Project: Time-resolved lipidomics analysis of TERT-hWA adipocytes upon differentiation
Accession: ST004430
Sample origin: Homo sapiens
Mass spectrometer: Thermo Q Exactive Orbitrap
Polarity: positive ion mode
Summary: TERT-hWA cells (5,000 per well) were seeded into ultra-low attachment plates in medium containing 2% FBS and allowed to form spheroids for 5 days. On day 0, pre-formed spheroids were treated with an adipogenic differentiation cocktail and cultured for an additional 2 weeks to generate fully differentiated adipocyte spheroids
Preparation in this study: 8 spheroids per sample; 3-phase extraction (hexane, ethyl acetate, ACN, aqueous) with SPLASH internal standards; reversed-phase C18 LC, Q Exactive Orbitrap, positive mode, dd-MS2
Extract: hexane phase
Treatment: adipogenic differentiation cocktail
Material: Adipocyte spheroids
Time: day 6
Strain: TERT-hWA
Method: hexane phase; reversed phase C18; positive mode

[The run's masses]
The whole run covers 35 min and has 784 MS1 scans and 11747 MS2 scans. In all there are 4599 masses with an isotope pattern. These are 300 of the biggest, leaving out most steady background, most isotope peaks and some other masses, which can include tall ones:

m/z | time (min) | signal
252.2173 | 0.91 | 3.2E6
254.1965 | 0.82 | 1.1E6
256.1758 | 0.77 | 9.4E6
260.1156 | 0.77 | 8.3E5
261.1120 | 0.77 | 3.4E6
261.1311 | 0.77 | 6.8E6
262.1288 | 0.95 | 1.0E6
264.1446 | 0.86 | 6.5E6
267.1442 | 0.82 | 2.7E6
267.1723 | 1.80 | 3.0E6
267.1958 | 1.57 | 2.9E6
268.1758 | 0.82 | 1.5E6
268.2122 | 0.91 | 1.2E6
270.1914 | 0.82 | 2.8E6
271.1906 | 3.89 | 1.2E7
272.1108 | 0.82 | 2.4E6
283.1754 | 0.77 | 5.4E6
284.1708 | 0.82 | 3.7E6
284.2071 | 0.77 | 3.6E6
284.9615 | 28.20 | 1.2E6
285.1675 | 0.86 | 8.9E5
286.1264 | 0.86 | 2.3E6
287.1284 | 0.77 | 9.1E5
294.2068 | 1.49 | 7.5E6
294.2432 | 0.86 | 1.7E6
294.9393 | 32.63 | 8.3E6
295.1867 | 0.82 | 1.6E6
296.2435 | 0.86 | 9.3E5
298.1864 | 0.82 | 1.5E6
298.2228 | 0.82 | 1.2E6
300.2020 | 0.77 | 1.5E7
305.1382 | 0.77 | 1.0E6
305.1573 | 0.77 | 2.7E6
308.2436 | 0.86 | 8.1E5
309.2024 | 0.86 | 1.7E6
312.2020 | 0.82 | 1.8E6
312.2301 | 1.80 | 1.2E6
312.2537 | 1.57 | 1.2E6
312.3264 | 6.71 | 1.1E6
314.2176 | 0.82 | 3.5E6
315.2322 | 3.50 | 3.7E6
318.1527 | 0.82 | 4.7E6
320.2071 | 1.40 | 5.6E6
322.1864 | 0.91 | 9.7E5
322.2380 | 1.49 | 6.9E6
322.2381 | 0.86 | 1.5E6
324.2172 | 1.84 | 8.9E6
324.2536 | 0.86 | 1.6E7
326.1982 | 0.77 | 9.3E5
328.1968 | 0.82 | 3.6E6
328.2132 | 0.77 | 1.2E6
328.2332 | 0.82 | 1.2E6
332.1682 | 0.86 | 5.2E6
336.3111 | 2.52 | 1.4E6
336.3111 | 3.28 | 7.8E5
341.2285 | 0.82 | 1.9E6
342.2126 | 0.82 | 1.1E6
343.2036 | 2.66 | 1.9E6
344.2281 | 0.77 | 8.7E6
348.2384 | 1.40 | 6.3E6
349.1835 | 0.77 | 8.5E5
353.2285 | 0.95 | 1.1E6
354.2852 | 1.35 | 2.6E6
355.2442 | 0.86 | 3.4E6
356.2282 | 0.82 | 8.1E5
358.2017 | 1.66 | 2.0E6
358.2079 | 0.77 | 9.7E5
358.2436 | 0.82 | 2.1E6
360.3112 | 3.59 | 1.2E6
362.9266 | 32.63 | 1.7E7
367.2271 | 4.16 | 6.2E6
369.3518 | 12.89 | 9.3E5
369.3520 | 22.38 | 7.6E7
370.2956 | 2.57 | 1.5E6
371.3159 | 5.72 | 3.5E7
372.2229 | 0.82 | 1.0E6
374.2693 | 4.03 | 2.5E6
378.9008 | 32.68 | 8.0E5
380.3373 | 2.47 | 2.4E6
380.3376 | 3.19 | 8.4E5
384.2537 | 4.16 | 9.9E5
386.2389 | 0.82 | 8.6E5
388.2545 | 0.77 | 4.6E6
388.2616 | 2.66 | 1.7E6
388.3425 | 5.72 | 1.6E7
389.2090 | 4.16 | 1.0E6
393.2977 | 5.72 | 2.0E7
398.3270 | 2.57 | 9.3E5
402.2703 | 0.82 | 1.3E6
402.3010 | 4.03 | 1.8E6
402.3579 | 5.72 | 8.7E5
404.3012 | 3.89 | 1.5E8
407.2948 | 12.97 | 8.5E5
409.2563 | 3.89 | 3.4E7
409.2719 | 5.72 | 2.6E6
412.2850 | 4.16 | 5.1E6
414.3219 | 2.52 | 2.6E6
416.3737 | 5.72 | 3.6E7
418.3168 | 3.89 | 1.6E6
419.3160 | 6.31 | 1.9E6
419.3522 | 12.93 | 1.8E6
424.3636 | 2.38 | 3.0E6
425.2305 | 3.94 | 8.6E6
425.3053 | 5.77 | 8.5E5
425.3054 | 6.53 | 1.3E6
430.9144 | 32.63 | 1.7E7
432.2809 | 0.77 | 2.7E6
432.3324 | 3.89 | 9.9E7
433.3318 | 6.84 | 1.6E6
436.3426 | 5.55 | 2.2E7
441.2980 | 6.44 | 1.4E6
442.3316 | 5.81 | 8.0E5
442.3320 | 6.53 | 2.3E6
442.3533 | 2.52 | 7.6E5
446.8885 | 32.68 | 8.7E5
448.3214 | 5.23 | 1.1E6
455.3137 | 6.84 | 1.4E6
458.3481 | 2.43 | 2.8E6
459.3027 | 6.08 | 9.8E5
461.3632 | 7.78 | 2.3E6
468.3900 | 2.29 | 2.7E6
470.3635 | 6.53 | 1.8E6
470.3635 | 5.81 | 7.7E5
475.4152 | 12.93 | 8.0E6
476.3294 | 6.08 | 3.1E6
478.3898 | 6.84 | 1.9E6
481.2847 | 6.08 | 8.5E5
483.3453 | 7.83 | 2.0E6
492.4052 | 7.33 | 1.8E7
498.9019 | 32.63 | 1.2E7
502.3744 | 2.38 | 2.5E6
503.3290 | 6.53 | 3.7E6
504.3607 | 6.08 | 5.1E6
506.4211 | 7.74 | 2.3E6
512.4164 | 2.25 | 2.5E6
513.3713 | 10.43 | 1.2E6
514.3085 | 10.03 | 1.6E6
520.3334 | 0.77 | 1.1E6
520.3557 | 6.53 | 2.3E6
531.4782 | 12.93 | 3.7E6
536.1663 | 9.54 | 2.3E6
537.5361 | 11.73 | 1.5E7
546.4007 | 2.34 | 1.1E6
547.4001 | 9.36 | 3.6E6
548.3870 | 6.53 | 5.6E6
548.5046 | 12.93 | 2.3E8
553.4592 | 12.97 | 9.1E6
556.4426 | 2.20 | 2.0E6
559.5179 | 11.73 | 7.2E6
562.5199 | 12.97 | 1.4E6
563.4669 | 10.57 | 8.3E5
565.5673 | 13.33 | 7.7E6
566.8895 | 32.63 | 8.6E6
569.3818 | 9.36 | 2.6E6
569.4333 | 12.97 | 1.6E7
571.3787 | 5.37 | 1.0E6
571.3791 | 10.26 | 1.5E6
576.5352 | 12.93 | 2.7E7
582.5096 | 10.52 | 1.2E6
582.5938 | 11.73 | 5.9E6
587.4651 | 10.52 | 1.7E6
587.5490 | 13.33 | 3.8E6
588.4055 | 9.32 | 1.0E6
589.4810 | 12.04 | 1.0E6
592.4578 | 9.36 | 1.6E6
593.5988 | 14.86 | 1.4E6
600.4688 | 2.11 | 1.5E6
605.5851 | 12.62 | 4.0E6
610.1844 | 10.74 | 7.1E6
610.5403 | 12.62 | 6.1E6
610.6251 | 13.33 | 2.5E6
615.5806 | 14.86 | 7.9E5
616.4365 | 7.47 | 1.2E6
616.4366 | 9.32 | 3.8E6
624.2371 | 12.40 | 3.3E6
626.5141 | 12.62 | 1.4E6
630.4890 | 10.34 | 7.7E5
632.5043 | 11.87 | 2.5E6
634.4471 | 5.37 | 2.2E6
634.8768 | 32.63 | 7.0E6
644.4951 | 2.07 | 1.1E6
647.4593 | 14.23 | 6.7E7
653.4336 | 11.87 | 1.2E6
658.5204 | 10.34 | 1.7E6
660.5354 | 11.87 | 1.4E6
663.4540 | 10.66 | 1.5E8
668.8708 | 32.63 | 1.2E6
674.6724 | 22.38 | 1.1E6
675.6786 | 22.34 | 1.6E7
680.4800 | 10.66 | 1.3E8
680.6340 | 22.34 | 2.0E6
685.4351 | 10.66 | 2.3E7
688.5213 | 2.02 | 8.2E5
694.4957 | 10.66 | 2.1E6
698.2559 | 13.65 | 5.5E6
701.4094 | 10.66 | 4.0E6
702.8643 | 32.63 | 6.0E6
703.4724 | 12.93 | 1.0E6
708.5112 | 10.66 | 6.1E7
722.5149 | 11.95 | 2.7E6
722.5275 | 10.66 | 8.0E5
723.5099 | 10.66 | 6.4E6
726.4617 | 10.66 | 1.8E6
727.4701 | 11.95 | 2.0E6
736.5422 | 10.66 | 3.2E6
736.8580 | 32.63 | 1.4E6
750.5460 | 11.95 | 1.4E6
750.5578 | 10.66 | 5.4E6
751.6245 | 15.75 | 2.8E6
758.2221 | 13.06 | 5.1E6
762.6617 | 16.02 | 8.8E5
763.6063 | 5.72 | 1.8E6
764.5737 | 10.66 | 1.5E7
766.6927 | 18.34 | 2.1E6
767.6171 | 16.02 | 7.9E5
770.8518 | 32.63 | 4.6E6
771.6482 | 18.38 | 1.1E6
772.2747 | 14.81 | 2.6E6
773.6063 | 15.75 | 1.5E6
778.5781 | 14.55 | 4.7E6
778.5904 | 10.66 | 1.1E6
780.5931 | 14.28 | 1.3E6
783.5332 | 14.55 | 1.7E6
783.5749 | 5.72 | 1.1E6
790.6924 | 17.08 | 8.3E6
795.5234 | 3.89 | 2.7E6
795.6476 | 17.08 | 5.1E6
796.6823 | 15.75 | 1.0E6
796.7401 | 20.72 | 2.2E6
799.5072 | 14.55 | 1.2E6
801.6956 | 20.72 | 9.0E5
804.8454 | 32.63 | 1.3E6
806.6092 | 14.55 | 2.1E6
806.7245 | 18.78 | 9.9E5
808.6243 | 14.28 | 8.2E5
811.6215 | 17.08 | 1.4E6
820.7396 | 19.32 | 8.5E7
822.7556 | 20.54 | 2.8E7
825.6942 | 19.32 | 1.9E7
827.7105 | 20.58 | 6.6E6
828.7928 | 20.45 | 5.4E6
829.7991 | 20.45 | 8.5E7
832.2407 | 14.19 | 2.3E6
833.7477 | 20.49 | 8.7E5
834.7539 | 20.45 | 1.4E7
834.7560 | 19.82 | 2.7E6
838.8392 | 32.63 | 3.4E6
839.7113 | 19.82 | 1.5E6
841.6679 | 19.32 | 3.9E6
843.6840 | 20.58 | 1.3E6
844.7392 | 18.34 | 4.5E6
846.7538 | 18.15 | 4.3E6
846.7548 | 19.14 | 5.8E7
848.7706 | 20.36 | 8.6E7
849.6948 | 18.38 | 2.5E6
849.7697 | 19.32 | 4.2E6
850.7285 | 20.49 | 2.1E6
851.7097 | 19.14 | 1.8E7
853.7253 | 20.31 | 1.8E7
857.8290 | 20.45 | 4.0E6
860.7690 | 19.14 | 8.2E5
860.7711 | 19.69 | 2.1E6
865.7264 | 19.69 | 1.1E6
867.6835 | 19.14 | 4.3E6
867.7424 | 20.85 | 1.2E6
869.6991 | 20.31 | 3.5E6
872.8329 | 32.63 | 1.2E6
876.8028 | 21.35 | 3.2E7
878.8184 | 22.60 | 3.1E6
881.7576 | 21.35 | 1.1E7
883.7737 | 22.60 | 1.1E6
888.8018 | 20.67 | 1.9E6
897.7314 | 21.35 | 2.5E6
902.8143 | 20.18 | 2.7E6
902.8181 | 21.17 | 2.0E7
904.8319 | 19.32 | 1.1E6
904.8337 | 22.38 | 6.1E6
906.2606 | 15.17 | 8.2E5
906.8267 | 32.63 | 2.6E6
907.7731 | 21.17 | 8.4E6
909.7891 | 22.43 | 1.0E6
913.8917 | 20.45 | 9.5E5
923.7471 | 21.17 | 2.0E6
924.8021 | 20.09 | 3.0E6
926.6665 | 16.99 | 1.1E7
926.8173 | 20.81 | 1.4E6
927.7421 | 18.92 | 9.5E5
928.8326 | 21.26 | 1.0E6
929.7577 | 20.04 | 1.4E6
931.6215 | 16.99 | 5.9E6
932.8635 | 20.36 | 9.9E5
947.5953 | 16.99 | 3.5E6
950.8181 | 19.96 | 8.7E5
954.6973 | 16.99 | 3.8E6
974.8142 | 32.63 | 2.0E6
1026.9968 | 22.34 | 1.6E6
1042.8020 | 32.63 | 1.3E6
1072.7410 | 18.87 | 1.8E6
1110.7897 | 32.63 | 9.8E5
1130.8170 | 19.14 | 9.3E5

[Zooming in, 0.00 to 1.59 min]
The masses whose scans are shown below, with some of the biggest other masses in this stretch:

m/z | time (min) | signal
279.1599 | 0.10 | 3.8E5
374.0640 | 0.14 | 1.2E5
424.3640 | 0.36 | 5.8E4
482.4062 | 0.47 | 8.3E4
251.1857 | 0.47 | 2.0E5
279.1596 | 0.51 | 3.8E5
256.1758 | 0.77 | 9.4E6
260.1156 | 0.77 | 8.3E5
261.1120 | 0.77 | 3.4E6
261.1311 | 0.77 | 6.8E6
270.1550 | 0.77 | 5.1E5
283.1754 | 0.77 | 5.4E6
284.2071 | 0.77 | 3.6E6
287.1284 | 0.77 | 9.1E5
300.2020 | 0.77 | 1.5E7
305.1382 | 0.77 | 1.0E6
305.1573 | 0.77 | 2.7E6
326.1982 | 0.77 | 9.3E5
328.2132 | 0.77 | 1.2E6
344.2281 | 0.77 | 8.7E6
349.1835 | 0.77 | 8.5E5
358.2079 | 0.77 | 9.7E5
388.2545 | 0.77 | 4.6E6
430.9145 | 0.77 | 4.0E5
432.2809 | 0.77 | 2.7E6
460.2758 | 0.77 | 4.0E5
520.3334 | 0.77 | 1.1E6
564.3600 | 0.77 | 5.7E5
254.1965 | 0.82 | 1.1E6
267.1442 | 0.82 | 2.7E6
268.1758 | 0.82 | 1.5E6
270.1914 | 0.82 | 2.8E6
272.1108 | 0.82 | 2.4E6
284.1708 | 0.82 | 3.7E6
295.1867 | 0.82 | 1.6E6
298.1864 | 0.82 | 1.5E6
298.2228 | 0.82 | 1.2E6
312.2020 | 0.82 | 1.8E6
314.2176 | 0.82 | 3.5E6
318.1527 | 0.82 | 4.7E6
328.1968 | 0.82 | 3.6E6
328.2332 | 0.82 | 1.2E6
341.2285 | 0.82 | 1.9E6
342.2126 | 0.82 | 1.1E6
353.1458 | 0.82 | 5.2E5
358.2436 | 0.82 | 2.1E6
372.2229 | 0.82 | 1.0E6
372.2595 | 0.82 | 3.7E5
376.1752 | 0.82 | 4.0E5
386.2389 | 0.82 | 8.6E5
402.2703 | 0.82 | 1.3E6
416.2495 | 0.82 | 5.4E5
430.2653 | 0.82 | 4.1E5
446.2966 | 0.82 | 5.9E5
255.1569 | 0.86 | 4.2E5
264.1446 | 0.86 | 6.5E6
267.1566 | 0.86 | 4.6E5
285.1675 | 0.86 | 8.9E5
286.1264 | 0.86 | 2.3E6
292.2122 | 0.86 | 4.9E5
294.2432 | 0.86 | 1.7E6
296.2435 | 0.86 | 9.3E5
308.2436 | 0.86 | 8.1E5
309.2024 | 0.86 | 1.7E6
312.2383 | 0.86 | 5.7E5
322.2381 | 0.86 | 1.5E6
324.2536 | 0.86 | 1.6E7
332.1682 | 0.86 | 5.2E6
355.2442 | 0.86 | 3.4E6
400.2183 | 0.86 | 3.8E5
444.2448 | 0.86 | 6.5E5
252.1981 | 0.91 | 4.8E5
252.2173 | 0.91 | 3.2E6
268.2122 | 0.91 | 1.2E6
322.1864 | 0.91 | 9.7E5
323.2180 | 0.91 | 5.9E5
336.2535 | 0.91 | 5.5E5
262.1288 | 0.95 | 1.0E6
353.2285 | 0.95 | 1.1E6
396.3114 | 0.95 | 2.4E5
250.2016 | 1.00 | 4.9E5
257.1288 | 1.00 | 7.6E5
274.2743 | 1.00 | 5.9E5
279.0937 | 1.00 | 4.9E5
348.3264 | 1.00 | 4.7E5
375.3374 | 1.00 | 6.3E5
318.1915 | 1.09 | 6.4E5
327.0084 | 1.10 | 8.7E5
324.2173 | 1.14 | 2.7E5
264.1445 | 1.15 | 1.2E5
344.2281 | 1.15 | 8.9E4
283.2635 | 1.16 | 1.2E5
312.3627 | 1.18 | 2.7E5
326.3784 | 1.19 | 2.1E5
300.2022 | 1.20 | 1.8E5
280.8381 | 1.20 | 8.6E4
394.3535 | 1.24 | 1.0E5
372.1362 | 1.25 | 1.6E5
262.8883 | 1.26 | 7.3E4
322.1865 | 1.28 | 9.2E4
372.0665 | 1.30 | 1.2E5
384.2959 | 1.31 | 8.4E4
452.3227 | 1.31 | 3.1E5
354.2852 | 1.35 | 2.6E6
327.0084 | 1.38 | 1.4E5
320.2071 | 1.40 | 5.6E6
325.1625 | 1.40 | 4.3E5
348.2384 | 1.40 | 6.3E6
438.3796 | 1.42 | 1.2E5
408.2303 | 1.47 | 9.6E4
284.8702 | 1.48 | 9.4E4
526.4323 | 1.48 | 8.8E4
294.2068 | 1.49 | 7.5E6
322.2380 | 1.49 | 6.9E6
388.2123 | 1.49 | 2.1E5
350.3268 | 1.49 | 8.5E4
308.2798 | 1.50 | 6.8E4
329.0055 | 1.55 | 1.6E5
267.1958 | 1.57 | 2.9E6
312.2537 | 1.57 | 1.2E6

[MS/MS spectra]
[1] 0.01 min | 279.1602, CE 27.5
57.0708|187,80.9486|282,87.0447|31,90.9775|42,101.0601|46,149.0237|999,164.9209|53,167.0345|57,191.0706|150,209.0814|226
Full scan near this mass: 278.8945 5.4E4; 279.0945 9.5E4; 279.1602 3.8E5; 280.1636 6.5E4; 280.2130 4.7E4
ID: Likely formula C16H22O4 ([M+H]+, ion C16H23O4+). Confidence 0.94. Likely class: Benzene and substituted derivatives.
Peak formulas, by exact mass:
  209.0814 = C11H13O4+ (loss of C5H10)
  191.0706 = C11H11O3+ (loss of C5H12O)
  167.0345 = C8H7O4+
  149.0237 = C8H5O3+
  101.0601 = C5H9O2+
  57.0708 = C4H9+
Possible structures for C16H22O4 [M+H]+ (probability):
  2-O-pentan-2-yl 1-O-propyl benzene-1,2-dicarboxylate, CCCOC(=O)c1ccccc1C(=O)OC(C)CCC, p=0.06
  Dibutyl phthalate, CCCCOC(=O)c1ccccc1C(=O)OCCCC, p=0.04
  Diisobutyl phthalate, CC(C)COC(=O)c1ccccc1C(=O)OCC(C)C, p=0.03
  none of these, p=0.87

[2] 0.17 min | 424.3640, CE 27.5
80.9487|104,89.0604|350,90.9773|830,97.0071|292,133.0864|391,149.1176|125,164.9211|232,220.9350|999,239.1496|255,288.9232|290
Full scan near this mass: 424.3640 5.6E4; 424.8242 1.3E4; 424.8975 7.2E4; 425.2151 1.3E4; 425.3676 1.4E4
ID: Tentative composition C22H50NO6+. Much of the strong signal is not assigned to this ion.

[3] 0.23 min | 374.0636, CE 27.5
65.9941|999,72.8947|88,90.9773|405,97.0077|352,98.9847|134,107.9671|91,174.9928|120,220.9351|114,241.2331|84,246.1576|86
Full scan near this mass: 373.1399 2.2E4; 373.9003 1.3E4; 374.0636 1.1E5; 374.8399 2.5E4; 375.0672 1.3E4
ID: Reads as inorganic or metal-containing ion. A better scan would help confirm this. Confidence 0.78.

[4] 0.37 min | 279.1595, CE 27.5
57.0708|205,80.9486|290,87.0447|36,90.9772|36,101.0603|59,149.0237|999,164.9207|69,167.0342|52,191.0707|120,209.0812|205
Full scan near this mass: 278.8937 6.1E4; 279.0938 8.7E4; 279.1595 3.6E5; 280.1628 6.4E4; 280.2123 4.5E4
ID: Likely formula C16H22O4 ([M+H]+, ion C16H23O4+). Confidence 0.94.
Peak formulas, by exact mass:
  209.0812 = C11H13O4+ (loss of C5H10)
  191.0707 = C11H11O3+ (loss of C5H12O)
  167.0342 = C8H7O4+
  149.0237 = C8H5O3+
  101.0603 = C5H9O2+
  57.0708 = C4H9+
Possible structures for C16H22O4 [M+H]+ (probability):
  2-O-pentan-2-yl 1-O-propyl benzene-1,2-dicarboxylate, CCCOC(=O)c1ccccc1C(=O)OC(C)CCC, p=0.05
  Dibutyl phthalate, CCCCOC(=O)c1ccccc1C(=O)OCCCC, p=0.04
  Diisobutyl phthalate, CC(C)COC(=O)c1ccccc1C(=O)OCC(C)C, p=0.03
  none of these, p=0.88

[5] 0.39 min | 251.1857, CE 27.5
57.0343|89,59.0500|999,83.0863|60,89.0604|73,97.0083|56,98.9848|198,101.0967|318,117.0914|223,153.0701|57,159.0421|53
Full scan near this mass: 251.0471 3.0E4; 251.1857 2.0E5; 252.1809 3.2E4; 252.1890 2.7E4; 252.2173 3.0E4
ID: Likely formula C12H26O5 ([M+H]+, ion C12H27O5+). Confidence 0.97. Likely class: Organooxygen compounds.
Peak formulas, by exact mass:
  117.0914 = C6H13O2+
  101.0967 = C6H13O+
  89.0604 = C4H9O2+
  83.0863 = C6H11+
  59.0500 = C3H7O+
  57.0343 = C3H5O+
Possible structures for C12H26O5 [M+H]+ (probability):
  Tetrapropylene glycol, CC(O)COC(C)COC(C)COC(C)CO, p=0.31
  1-[2-[2-(2-hydroxypropoxy)propoxy]propoxy]propan-2-ol, CC(O)COCC(C)OCC(C)OCC(C)O, p=0.06
  3-[3-[3-(3-hydroxypropoxy)propoxy]propoxy]propan-1-ol, OCCCOCCCOCCCOCCCO, p=0.05
  CC(O)COC(C)COCC(C)OCC(C)O, p=0.03
  none of these, p=0.55

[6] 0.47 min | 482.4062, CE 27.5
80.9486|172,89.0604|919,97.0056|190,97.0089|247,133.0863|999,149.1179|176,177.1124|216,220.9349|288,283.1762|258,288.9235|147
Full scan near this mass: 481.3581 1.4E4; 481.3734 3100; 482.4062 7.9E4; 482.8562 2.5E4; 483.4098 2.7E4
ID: Likely formula C25H52O7 ([M+NH4]+, ion C25H56NO7+). Confidence 0.90. Likely class: Organooxygen compounds.
Peak formulas, by exact mass:
  283.1762 = C12H27O7+
  149.1179 = C7H17O3+
Possible structures for C25H52O7 [M+NH4]+ (probability):
  CCCCCCCCCCCCCOCCOCCOCCOCCOCCOCCO, p=0.33
  CCCCCCCCCCCC(C)OCCOCCOCCOCCOCCOCCO (in silico), p=0.04
  none of these, p=0.63

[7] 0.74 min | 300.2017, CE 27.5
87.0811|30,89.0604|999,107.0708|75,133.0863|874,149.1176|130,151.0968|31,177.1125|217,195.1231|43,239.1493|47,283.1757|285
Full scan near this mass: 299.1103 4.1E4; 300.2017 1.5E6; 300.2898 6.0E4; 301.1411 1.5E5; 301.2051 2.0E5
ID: Best structure, with high confidence: Hexaethylene glycol, OCCOCCOCCOCCOCCOCCO (C12H26O7, [M+NH4]+). Confidence 0.93. Likely class: Organooxygen compounds.
Peak formulas, by exact mass:
  283.1757 = C12H27O7+ (loss of NH3)
  239.1493 = C10H23O6+ (*OCCOCCOCCOCCOCCO)
  195.1231 = C8H19O5+ (*OCCOCCOCCOCCO)
  149.1176 = C7H17O3+
  133.0863 = C6H13O3+ (*CCOCCOCCO)
  107.0708 = C4H11O3+ (*OCCOCCO)
  89.0604 = C4H9O2+ (*CCOCCO)
Possible structures for C12H26O7 [M+NH4]+ (probability):
  Hexaethylene glycol, OCCOCCOCCOCCOCCOCCO, p=0.93
  none of these, p=0.07

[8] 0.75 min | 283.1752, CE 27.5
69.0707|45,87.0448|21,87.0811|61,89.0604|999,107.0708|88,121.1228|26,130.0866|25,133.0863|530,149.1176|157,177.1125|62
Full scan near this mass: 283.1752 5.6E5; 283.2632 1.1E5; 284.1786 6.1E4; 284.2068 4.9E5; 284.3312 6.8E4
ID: Appears at about the same time as scan 7, and together they fit one molecule, C12H26O7, as [M+NH4]+ there and [M+H]+ here. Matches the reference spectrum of Hexaethylene glycol. Formula C12H26O7, ion [M+H]+, structure OCCOCCOCCOCCOCCOCCO. Compound class: Organic oxygen compounds / Organooxygen compounds.
Peak formulas, by exact mass:
  177.1125 = C8H17O4+ (*CCOCCOCCOCCO)
  133.0863 = C6H13O3+ (*CCOCCOCCO)
  89.0604 = C4H9O2+ (*CCOCCO)
  87.0448 = C4H7O2+

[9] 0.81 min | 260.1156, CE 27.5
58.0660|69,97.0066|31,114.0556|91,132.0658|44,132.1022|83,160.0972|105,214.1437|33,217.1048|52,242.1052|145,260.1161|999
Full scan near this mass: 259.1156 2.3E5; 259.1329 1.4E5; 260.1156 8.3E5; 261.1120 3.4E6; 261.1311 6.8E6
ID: Neutral losses: H2O to 242.1052. Low-mass fragments fit 132.1022 C6H14NO2+, 114.0556 C5H8NO2+.

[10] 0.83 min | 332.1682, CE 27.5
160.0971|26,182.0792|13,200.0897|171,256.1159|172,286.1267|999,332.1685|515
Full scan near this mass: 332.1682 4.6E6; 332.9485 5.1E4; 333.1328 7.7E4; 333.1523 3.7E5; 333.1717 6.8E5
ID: Tentative composition C13H27NNaO7+. This ion alone may not settle the call. Confidence 0.89.
Peak formulas, by exact mass:
  332.1685 = C13H27NNaO7+ (precursor)
  286.1267 = C11H21NNaO6+ (loss of C2H6O)
  256.1159 = C10H19NNaO5+ (loss of C3H8O2)
  200.0897 = C7H15NNaO4+

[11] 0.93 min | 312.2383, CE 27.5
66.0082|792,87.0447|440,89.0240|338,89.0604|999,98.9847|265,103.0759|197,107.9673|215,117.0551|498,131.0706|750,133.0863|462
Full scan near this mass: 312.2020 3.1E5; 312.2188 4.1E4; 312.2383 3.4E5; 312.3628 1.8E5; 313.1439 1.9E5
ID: Likely formula C14H30O6 ([M+NH4]+, ion C14H34NO6+). Confidence 0.88. The spectrum may be mixed.
Peak formulas, by exact mass:
  133.0863 = C6H13O3+
  131.0706 = C6H11O3+
  117.0551 = C5H9O3+
  103.0759 = C5H11O2+
  89.0604 = C4H9O2+
  89.0240 = C3H5O3+
  87.0447 = C4H7O2+
Possible structures for C14H30O6 [M+NH4]+ (probability):
  2-[2-[2-[2-(2-butoxyethoxy)ethoxy]ethoxy]ethoxy]ethanol, CCCCOCCOCCOCCOCCOCCO, p=0.44
  none of these, p=0.56

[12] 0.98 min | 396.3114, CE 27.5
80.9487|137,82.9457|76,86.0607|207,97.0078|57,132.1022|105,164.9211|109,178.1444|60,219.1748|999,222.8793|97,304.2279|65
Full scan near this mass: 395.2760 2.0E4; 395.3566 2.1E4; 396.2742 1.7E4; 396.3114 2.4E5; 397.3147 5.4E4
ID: Tentative composition C23H42NO4+. Confidence 0.72.
Peak formulas, by exact mass:
  219.1748 = C15H23O+
  178.1444 = C8H20NO3+
  132.1022 = C6H14NO2+
  86.0607 = C4H8NO+

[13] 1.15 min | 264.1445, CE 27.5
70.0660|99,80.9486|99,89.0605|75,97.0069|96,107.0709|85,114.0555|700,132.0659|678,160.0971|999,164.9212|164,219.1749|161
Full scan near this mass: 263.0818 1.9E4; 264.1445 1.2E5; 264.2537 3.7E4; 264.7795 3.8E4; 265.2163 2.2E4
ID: Tentative composition C11H22NO6+. Confidence 0.86.
Peak formulas, by exact mass:
  160.0971 = C7H14NO3+
  132.0659 = C5H10NO3+
  114.0555 = C5H8NO2+
  107.0709 = C4H11O3+
  89.0605 = C4H9O2+
  70.0660 = C4H8N+

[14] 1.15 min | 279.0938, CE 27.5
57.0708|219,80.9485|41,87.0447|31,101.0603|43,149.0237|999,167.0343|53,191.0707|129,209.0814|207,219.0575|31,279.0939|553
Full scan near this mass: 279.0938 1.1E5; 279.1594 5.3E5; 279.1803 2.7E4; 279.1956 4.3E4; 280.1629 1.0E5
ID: Tentative composition C18H16OP+. Much of the strong signal is not assigned to this ion. The spectrum may be mixed.

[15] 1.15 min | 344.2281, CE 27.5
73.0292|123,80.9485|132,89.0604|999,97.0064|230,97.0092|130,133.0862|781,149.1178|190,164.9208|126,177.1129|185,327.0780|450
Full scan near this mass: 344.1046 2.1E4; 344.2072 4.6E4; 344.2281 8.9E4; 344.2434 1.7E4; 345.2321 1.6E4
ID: [M+NH4]+ of C14H30O8, probably heptaethylene glycol, OCCOCCOCCOCCOCCOCCOCCO. Confidence 0.79. Likely class: Organooxygen compounds. The spectrum may be mixed.
Peak formulas, by exact mass:
  177.1129 = C8H17O4+ (*CCOCCOCCOCCO)
  149.1178 = C7H17O3+
  133.0862 = C6H13O3+ (*CCOCCOCCO)
  89.0604 = C4H9O2+ (*CCOCCO)
  73.0292 = C3H5O2+
Possible structures for C14H30O8 [M+NH4]+ (probability):
  heptaethylene glycol, OCCOCCOCCOCCOCCOCCOCCO, p=0.79
  none of these, p=0.21

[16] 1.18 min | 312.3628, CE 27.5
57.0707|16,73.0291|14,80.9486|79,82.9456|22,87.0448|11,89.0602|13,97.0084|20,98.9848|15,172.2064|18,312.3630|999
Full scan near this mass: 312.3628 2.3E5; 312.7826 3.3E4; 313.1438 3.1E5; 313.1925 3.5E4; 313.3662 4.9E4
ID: Low-mass fragments fit 172.2064 C11H26N+, 89.0602 C4H9O2+, 87.0448 C4H7O2+, 73.0291 C3H5O2+.

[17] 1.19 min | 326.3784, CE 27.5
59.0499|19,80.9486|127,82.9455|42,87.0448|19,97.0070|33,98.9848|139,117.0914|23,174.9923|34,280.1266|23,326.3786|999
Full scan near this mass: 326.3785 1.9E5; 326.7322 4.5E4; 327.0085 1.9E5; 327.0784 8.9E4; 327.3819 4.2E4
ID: Low-mass fragments fit 117.0914 C6H13O2+, 87.0448 C4H7O2+, 59.0499 C3H7O+.

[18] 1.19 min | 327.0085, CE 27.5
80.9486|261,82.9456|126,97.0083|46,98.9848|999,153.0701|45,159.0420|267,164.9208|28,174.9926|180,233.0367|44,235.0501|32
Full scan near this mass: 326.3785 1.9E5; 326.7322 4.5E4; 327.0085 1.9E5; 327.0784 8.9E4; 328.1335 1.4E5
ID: Tentative composition C9H19Cl3O4P+. The spectrum may be mixed.

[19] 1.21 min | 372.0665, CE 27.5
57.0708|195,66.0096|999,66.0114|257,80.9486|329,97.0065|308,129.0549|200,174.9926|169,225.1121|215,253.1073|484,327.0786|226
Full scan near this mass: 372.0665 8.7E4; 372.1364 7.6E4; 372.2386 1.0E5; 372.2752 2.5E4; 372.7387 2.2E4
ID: Low-mass fragments fit 129.0549 C6H9O3+. The spectrum may be mixed.

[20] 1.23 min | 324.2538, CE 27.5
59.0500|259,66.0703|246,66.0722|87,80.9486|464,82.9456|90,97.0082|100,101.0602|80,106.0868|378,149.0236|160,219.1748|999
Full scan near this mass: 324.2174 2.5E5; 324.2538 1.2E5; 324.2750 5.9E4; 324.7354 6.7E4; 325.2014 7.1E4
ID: [M+H]+ of C19H33NO3; best candidate, uncertain: 4-[[bis(2-hydroxyethyl)amino]methyl]-2,6-ditert-butylphenol, CC(C)(C)c1cc(CN(CCO)CCO)cc(C(C)(C)C)c1O. Confidence 0.63. The spectrum may be mixed.
Peak formulas, by exact mass:
  219.1748 = C15H23O+
  106.0868 = C4H12NO2+
  101.0602 = C5H9O2+
  59.0500 = C3H7O+
Possible structures for C19H33NO3 [M+H]+ (probability):
  4-[[bis(2-hydroxyethyl)amino]methyl]-2,6-ditert-butylphenol, CC(C)(C)c1cc(CN(CCO)CCO)cc(C(C)(C)C)c1O, p=0.63
  2-[[bis(2-hydroxyethyl)amino]methyl]-4,6-ditert-butylphenol, CC(C)(C)c1cc(CN(CCO)CCO)c(O)c(C(C)(C)C)c1, p=0.05
  none of these, p=0.32

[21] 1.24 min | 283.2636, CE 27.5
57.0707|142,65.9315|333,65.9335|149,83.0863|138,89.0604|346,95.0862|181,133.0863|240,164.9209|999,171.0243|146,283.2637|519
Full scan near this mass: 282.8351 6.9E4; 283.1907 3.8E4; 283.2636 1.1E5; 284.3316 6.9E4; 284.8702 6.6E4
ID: Likely formula C18H34O2 ([M+H]+, ion C18H35O2+). The spectrum may be mixed.

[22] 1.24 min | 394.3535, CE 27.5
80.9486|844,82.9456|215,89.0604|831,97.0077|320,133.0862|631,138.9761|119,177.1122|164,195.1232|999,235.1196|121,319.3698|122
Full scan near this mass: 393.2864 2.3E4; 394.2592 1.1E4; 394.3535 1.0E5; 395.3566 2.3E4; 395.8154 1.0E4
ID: Likely formula C21H44O5 ([M+NH4]+, ion C21H48NO5+). Confidence 0.91. Likely class: Organooxygen compounds. A better scan would help confirm this.
Peak formulas, by exact mass:
  195.1232 = C8H19O5+
Possible structures for C21H44O5 [M+NH4]+ (probability):
  2-[2-[2-(2-tridecoxyethoxy)ethoxy]ethoxy]ethanol, CCCCCCCCCCCCCOCCOCCOCCOCCO, p=0.12
  2-[2-[2-(2-tridecan-7-yloxyethoxy)ethoxy]ethoxy]ethanol, CCCCCCC(CCCCCC)OCCOCCOCCOCCO, p=0.06
  CCCCCCCCCCCC(C)OCCOCCOCCOCCO (in silico), p=0.04
  none of these, p=0.78

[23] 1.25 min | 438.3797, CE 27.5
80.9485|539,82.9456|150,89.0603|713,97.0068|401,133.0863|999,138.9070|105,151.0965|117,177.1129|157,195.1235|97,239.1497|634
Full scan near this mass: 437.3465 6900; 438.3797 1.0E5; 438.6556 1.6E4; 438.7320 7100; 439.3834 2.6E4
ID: Likely formula C23H48O6 ([M+NH4]+, ion C23H52NO6+). Confidence 0.82.
Peak formulas, by exact mass:
  239.1497 = C10H23O6+
  195.1235 = C8H19O5+
  151.0965 = C6H15O4+
Possible structures for C23H48O6 [M+NH4]+ (probability):
  2-[2-[2-[2-(2-tridecoxyethoxy)ethoxy]ethoxy]ethoxy]ethanol, CCCCCCCCCCCCCOCCOCCOCCOCCOCCO, p=0.15
  CCCCCCCCCCCC(C)OCCOCCOCCOCCOCCO (in silico), p=0.08
  none of these, p=0.77

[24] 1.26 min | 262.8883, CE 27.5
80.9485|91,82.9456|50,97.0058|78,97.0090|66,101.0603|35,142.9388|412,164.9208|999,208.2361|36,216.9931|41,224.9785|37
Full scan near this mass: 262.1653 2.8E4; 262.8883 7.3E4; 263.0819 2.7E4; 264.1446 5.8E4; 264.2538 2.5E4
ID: Reads as inorganic or metal-containing ion. Confidence 0.80. The spectrum may be mixed.

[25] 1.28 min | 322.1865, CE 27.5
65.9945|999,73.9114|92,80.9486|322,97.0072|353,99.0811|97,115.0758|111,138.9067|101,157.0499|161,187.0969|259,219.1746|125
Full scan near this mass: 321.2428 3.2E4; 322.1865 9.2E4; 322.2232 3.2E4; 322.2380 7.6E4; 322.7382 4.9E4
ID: Low-mass fragments fit 115.0758 C6H11O2+, 99.0811 C6H11O+. The spectrum may be mixed.

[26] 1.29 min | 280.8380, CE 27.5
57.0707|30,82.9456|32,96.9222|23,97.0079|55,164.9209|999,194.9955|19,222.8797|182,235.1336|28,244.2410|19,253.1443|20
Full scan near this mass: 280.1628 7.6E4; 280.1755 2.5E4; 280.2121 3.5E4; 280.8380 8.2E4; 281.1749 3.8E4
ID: Reads as inorganic or metal-containing ion. Confidence 0.80. The spectrum may be mixed.

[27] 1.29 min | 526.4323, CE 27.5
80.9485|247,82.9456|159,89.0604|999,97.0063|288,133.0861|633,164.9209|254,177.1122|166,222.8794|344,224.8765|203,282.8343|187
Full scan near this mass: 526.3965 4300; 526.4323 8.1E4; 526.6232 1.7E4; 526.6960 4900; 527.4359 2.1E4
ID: Ion formula C27H60NO8+; adduct and structure open. A better scan would help confirm this. Much of the strong signal is not assigned to this ion.

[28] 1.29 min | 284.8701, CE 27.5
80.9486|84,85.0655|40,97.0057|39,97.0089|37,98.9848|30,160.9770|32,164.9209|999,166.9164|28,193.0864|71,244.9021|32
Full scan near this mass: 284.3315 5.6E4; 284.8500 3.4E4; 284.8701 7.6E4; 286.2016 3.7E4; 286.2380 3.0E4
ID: Reads as inorganic or metal-containing ion. Confidence 0.80. The spectrum may be mixed.

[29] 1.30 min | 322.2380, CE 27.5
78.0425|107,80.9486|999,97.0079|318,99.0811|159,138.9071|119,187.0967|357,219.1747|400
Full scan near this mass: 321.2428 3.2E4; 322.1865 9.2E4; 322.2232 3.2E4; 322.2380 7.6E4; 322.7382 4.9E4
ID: Tentative composition C19H32NO3+. A better scan would help confirm this. Much of the strong signal is not assigned to this ion. The spectrum may be mixed.

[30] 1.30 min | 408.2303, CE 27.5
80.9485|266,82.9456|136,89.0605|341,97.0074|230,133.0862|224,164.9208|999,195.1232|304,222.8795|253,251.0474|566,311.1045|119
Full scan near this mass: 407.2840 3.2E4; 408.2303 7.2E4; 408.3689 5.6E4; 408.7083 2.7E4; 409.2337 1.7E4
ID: Low-mass fragments fit 133.0862 C6H13O3+, 89.0605 C4H9O2+. The spectrum may be mixed.

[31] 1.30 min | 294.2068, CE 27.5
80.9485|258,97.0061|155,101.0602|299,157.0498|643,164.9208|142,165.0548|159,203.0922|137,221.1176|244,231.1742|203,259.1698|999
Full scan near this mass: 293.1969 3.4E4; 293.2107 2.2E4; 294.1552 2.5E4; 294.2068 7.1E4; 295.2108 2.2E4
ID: Likely formula C17H24O3 ([M+NH4]+, ion C17H28NO3+). Confidence 0.89. The spectrum may be mixed.
Peak formulas, by exact mass:
  259.1698 = C17H23O2+ (loss of H2O + NH3)
  221.1176 = C13H17O3+ (loss of C4H11N)
  165.0548 = C9H9O3+
  101.0602 = C5H9O2+
Possible structures for C17H24O3 [M+NH4]+ (probability):
  5-(4-tert-butylphenyl)-3,3-dimethyl-5-oxopentanoic acid, CC(C)(CC(=O)O)CC(=O)c1ccc(C(C)(C)C)cc1, p=0.15
  3,5-Di-tert-butyl-4-hydroxycinnamic acid, (E)-, CC(C)(C)c1cc(C=CC(=O)O)cc(C(C)(C)C)c1O, p=0.09
  none of these, p=0.76

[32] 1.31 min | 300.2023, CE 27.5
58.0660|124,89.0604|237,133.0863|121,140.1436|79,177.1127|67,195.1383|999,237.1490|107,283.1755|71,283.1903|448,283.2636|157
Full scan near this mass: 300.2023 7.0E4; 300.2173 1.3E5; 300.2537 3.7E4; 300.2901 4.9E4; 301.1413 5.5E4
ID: Tentative composition C12H30NO7+. Much of the strong signal is not assigned to this ion. The spectrum may be mixed.

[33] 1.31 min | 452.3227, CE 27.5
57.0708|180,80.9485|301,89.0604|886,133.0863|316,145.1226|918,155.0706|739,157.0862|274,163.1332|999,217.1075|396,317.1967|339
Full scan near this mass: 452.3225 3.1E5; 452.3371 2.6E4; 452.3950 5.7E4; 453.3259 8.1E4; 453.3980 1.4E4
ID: [M+NH4]+ of C22H42O8, probably Bis[2-(2-butoxyethoxy)ethyl] hexandioate, CCCCOCCOCCOC(=O)CCCCC(=O)OCCOCCOCCCC. Confidence 0.71.
Peak formulas, by exact mass:
  217.1075 = C10H17O5+
  163.1332 = C8H19O3+ (*OCCOCCOCCCC)
  157.0862 = C8H13O3+
  155.0706 = C8H11O3+
  145.1226 = C8H17O2+ (*CCOCCOCCCC)
  133.0863 = C6H13O3+
  89.0604 = C4H9O2+
  57.0708 = C4H9+ (*CCCC)
Possible structures for C22H42O8 [M+NH4]+ (probability):
  Bis[2-(2-butoxyethoxy)ethyl] hexandioate, CCCCOCCOCCOC(=O)CCCCC(=O)OCCOCCOCCCC, p=0.71
  none of these, p=0.29

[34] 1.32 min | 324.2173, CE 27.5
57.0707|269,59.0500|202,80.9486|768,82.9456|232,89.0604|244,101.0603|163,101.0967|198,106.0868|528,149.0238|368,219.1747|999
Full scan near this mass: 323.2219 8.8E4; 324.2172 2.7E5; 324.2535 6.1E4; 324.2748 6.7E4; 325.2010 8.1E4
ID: Tentative composition C18H30NO4+. Confidence 0.59.
Peak formulas, by exact mass:
  219.1747 = C15H23O+
  149.0238 = C8H5O3+
  101.0967 = C6H13O+
  101.0603 = C5H9O2+
  59.0500 = C3H7O+
  57.0707 = C4H9+

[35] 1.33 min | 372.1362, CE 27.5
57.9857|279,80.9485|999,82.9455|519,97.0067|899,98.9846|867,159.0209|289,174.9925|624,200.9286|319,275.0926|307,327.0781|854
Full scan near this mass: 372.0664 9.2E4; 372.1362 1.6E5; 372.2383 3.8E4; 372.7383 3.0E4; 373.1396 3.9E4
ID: Neutral losses: C2H7N to 327.0781. The spectrum may be mixed.

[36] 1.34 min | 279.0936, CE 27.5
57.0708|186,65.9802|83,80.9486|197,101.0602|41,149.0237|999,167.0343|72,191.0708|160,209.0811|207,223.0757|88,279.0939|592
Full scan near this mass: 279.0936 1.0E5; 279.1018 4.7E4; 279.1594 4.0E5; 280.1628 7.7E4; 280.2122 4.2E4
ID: Tentative composition C18H16OP+. Much of the strong signal is not assigned to this ion. The spectrum may be mixed.

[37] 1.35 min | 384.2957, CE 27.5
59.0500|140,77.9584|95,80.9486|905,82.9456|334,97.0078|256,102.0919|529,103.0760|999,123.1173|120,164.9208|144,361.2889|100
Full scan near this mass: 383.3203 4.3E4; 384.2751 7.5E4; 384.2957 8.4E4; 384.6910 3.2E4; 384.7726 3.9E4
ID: Ion formula C18H42NO7+; adduct and structure open. Confidence 0.96. Likely class: Organooxygen compounds. A better scan would help confirm this. The spectrum may be mixed.
Peak formulas, by exact mass:
  123.1173 = C9H15+
  103.0760 = C5H11O2+
  59.0500 = C3H7O+

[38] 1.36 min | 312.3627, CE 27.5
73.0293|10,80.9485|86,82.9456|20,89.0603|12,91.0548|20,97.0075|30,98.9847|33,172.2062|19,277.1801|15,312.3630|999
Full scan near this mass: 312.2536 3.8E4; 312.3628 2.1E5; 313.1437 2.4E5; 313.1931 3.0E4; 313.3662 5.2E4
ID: Low-mass fragments fit 172.2062 C11H26N+, 91.0548 C7H7+, 89.0603 C4H9O2+, 73.0293 C3H5O2+.

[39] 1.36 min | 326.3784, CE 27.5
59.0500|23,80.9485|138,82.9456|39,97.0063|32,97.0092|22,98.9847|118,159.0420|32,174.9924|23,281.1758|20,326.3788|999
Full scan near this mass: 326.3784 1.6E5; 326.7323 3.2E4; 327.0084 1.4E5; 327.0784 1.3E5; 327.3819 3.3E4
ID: Tentative composition C22H48N+. The call may need more than this one scan.

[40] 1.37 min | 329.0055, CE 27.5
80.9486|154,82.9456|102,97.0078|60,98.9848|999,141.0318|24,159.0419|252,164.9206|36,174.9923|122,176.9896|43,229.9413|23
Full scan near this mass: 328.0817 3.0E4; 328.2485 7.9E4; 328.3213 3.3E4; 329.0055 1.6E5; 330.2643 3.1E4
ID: Tentative composition C9H19Cl3O4P+. What was isolated is the M+2 isotope of that ion.

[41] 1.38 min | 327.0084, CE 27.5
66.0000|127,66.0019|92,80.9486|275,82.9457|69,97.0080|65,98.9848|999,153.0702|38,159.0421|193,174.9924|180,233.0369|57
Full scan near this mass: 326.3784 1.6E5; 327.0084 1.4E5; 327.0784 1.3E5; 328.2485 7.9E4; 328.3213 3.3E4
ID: Tentative composition C9H19Cl3O4P+. The spectrum may be mixed.

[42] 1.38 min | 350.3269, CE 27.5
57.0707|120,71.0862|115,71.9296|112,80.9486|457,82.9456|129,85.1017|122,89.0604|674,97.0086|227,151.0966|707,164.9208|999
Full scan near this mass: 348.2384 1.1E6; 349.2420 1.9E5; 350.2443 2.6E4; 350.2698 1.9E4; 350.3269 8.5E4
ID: Tentative composition C19H44NO4+. A better scan would help confirm this. Much of the strong signal is not assigned to this ion. The spectrum may be mixed.

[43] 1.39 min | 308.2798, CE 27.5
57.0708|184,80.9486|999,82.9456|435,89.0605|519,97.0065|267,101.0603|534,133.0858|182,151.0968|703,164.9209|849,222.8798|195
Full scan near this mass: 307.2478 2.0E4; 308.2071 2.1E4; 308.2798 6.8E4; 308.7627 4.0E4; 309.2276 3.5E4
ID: Likely formula C16H34O4 ([M+NH4]+, ion C16H38NO4+). Much of the strong signal is not assigned to this ion. The spectrum may be mixed.

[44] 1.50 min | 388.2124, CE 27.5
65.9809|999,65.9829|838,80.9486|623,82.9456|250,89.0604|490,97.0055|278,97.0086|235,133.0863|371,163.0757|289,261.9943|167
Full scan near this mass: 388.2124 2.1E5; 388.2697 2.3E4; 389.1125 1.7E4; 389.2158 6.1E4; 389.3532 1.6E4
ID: Tentative composition C22H30NO5+. The call may need more than this one scan. Much of the strong signal is not assigned to this ion.

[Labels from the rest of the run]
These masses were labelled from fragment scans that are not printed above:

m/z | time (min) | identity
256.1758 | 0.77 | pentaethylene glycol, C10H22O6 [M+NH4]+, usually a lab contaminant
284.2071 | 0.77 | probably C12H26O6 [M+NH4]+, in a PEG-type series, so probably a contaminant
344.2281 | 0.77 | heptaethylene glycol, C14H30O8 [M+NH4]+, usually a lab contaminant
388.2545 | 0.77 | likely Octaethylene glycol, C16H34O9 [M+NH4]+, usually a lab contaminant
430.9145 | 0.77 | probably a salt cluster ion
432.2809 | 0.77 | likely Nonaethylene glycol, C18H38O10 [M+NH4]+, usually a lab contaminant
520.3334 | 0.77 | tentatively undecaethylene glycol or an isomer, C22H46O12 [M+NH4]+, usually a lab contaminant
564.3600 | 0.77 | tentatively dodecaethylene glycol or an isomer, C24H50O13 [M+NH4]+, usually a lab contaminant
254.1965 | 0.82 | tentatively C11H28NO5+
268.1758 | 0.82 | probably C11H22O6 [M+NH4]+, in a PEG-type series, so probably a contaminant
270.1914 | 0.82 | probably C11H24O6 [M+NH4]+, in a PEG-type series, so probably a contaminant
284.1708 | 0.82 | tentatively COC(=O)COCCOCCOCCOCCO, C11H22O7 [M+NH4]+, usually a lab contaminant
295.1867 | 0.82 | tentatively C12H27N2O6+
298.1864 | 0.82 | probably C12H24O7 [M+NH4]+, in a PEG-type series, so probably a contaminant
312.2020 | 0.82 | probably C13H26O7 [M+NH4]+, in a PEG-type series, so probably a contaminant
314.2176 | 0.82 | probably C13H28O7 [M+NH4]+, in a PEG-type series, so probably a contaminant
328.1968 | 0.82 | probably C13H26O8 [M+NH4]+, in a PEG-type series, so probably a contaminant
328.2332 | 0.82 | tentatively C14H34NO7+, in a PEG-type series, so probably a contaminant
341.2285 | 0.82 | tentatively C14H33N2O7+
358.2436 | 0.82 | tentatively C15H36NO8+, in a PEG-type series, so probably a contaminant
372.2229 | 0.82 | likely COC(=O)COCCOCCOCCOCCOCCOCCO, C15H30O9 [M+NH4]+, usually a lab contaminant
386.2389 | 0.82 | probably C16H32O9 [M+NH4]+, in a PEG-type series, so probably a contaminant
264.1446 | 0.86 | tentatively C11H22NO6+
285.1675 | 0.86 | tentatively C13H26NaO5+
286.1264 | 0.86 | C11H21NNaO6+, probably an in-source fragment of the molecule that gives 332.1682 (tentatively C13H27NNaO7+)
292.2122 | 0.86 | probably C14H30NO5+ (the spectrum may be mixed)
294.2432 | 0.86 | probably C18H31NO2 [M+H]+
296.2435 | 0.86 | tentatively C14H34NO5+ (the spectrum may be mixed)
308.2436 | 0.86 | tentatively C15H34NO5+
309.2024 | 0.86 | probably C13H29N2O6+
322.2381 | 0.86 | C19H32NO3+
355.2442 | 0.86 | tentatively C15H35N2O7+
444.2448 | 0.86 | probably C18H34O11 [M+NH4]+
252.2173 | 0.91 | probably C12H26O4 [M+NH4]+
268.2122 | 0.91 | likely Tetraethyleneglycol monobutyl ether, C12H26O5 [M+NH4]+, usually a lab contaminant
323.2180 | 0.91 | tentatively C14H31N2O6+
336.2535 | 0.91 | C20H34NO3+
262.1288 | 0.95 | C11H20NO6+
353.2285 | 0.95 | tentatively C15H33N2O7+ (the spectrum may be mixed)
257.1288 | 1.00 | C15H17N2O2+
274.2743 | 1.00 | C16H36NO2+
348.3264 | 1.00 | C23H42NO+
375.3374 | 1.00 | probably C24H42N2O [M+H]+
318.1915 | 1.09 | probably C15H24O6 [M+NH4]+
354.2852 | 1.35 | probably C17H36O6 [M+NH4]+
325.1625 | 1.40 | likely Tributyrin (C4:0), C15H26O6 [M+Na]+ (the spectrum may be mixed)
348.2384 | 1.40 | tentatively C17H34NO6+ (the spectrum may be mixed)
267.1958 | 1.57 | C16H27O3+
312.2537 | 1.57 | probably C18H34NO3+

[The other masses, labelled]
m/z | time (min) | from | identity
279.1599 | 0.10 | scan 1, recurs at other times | probably C16H22O4 [M+H]+ (perhaps background, or a peak's tail)
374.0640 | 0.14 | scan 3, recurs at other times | probably an inorganic or metal-containing ion (perhaps background, or a peak's tail)
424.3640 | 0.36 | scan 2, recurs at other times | tentatively C22H50NO6+ (the spectrum may be mixed) (perhaps background, or a peak's tail)
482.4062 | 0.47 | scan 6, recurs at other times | probably C25H52O7 [M+NH4]+ (perhaps background, or a peak's tail)
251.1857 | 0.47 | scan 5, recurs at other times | probably C12H26O5 [M+H]+ (perhaps background, or a peak's tail)
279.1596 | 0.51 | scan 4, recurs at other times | probably C16H22O4 [M+H]+ (perhaps background, or a peak's tail)
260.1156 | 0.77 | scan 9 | not assigned
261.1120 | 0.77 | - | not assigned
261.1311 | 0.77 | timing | probably [M+Na]+ of the molecule that gives 256.1758 (pentaethylene glycol), usually a lab contaminant
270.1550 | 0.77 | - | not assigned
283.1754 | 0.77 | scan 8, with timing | probably [M+H]+ of the molecule that gives 300.2020 (Hexaethylene glycol), usually a lab contaminant
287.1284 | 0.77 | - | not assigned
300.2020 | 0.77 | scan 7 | Hexaethylene glycol, C12H26O7 [M+NH4]+, usually a lab contaminant
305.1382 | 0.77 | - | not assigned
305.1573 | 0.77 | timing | probably [M+Na]+ of the molecule that gives 300.2020 (Hexaethylene glycol), usually a lab contaminant
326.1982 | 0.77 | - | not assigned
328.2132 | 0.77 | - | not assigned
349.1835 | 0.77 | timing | probably [M+Na]+ of the molecule that gives 344.2281 (heptaethylene glycol), usually a lab contaminant
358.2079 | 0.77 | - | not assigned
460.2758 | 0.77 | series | probably an ethoxylated polymer, in a series 44.026 Da apart in neutral mass
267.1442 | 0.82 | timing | probably [M+H]+ of the molecule that gives 284.1708 (tentatively COC(=O)COCCOCCOCCOCCO), usually a lab contaminant
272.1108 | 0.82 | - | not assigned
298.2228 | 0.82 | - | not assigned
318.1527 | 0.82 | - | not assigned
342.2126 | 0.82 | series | probably an ethoxylated polymer, in a series 44.026 Da apart in neutral mass
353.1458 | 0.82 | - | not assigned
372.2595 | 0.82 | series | probably an ethoxylated polymer, in a series 44.026 Da apart in neutral mass
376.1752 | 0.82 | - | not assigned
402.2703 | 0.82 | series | probably an ethoxylated polymer, in a series 44.026 Da apart in neutral mass
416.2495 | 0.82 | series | probably an ethoxylated polymer, in a series 44.026 Da apart in neutral mass
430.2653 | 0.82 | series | probably an ethoxylated polymer, in a series 44.026 Da apart in neutral mass
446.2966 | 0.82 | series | probably an ethoxylated polymer, in a series 44.026 Da apart in neutral mass
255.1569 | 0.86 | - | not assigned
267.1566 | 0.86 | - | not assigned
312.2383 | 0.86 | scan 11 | probably C14H30O6 [M+NH4]+ (the spectrum may be mixed)
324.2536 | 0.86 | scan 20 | tentatively 4-[[bis(2-hydroxyethyl)amino]methyl]-2,6-ditert-butylphenol, C19H33NO3 [M+H]+ (the spectrum may be mixed), usually a lab contaminant
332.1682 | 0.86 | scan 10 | tentatively C13H27NNaO7+
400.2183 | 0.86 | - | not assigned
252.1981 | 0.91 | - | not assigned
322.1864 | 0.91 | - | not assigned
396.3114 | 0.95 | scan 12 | tentatively C23H42NO4+
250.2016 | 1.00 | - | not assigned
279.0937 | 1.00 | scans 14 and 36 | tentatively C18H16OP+ (the spectrum may be mixed)
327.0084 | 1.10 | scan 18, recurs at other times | tentatively C9H19Cl3O4P+ (the spectrum may be mixed) (perhaps background, or a peak's tail)
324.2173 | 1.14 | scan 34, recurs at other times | tentatively C18H30NO4+ (perhaps background, or a peak's tail)
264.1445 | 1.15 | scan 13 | tentatively C11H22NO6+
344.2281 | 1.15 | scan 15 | likely heptaethylene glycol, C14H30O8 [M+NH4]+ (the spectrum may be mixed), usually a lab contaminant
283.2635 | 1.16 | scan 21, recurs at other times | probably C18H34O2 [M+H]+ (the spectrum may be mixed) (perhaps background, or a peak's tail)
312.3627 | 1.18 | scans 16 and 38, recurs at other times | not assigned (perhaps background, or a peak's tail)
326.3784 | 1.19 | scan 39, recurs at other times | tentatively C22H48N+ (perhaps background, or a peak's tail)
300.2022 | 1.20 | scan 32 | tentatively C12H30NO7+ (the spectrum may be mixed)
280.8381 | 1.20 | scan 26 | probably an inorganic or metal-containing ion
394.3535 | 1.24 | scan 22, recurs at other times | probably C21H44O5 [M+NH4]+ (perhaps background, or a peak's tail)
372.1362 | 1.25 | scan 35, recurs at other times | not assigned (perhaps background, or a peak's tail)
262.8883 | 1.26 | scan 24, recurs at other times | probably an inorganic or metal-containing ion (perhaps background, or a peak's tail)
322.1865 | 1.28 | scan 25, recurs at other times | not assigned (perhaps background, or a peak's tail)
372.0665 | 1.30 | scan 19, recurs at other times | not assigned (perhaps background, or a peak's tail)
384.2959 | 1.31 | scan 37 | probably C18H42NO7+ (the spectrum may be mixed)
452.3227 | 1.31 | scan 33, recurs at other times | likely Bis[2-(2-butoxyethoxy)ethyl] hexandioate, C22H42O8 [M+NH4]+, usually a lab contaminant (perhaps background, or a peak's tail)
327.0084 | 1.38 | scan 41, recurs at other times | tentatively C9H19Cl3O4P+ (the spectrum may be mixed) (perhaps background, or a peak's tail)
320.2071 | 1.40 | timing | probably [M+NH4]+ of the molecule that gives 325.1625 (likely Tributyrin (C4:0))
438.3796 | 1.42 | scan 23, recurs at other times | probably C23H48O6 [M+NH4]+ (perhaps background, or a peak's tail)
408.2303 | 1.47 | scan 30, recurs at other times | not assigned (perhaps background, or a peak's tail)
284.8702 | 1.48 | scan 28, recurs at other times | probably an inorganic or metal-containing ion (perhaps background, or a peak's tail)
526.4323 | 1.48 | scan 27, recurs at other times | probably C27H60NO8+ (the spectrum may be mixed) (perhaps background, or a peak's tail)
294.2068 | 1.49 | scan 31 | probably C17H24O3 [M+NH4]+ (the spectrum may be mixed)
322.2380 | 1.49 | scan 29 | tentatively C19H32NO3+ (the spectrum may be mixed)
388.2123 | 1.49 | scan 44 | tentatively C22H30NO5+ (the spectrum may be mixed)
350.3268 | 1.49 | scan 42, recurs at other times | tentatively C19H44NO4+ (the spectrum may be mixed) (perhaps background, or a peak's tail)
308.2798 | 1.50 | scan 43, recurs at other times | probably C16H34O4 [M+NH4]+ (the spectrum may be mixed) (perhaps background, or a peak's tail)
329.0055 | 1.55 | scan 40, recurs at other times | perhaps an isotope peak of C9H19Cl3O4P+ (perhaps background, or a peak's tail)

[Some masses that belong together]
- At 0.77 min, 3 masses probably come from one molecule, Hexaethylene glycol (C12H26O7), usually a lab contaminant: 300.2020 [M+NH4]+, 283.1754 [M+H]+ and 305.1573 [M+Na]+.
- At 0.77 min, 2 masses probably come from one molecule, pentaethylene glycol (C10H22O6), usually a lab contaminant: 256.1758 [M+NH4]+ and 261.1311 [M+Na]+.
- At 0.77 min, 2 masses probably come from one molecule, heptaethylene glycol (C14H30O8), usually a lab contaminant: 344.2281 [M+NH4]+ and 349.1835 [M+Na]+.
- At 0.82 min, 2 masses probably come from one molecule, tentatively COC(=O)COCCOCCOCCOCCO (C11H22O7), usually a lab contaminant: 284.1708 [M+NH4]+ and 267.1442 [M+H]+.
- At 1.40 min, 2 masses probably come from one molecule, likely Tributyrin (C4:0) (C15H26O6): 325.1625 [M+Na]+ and 320.2071 [M+NH4]+.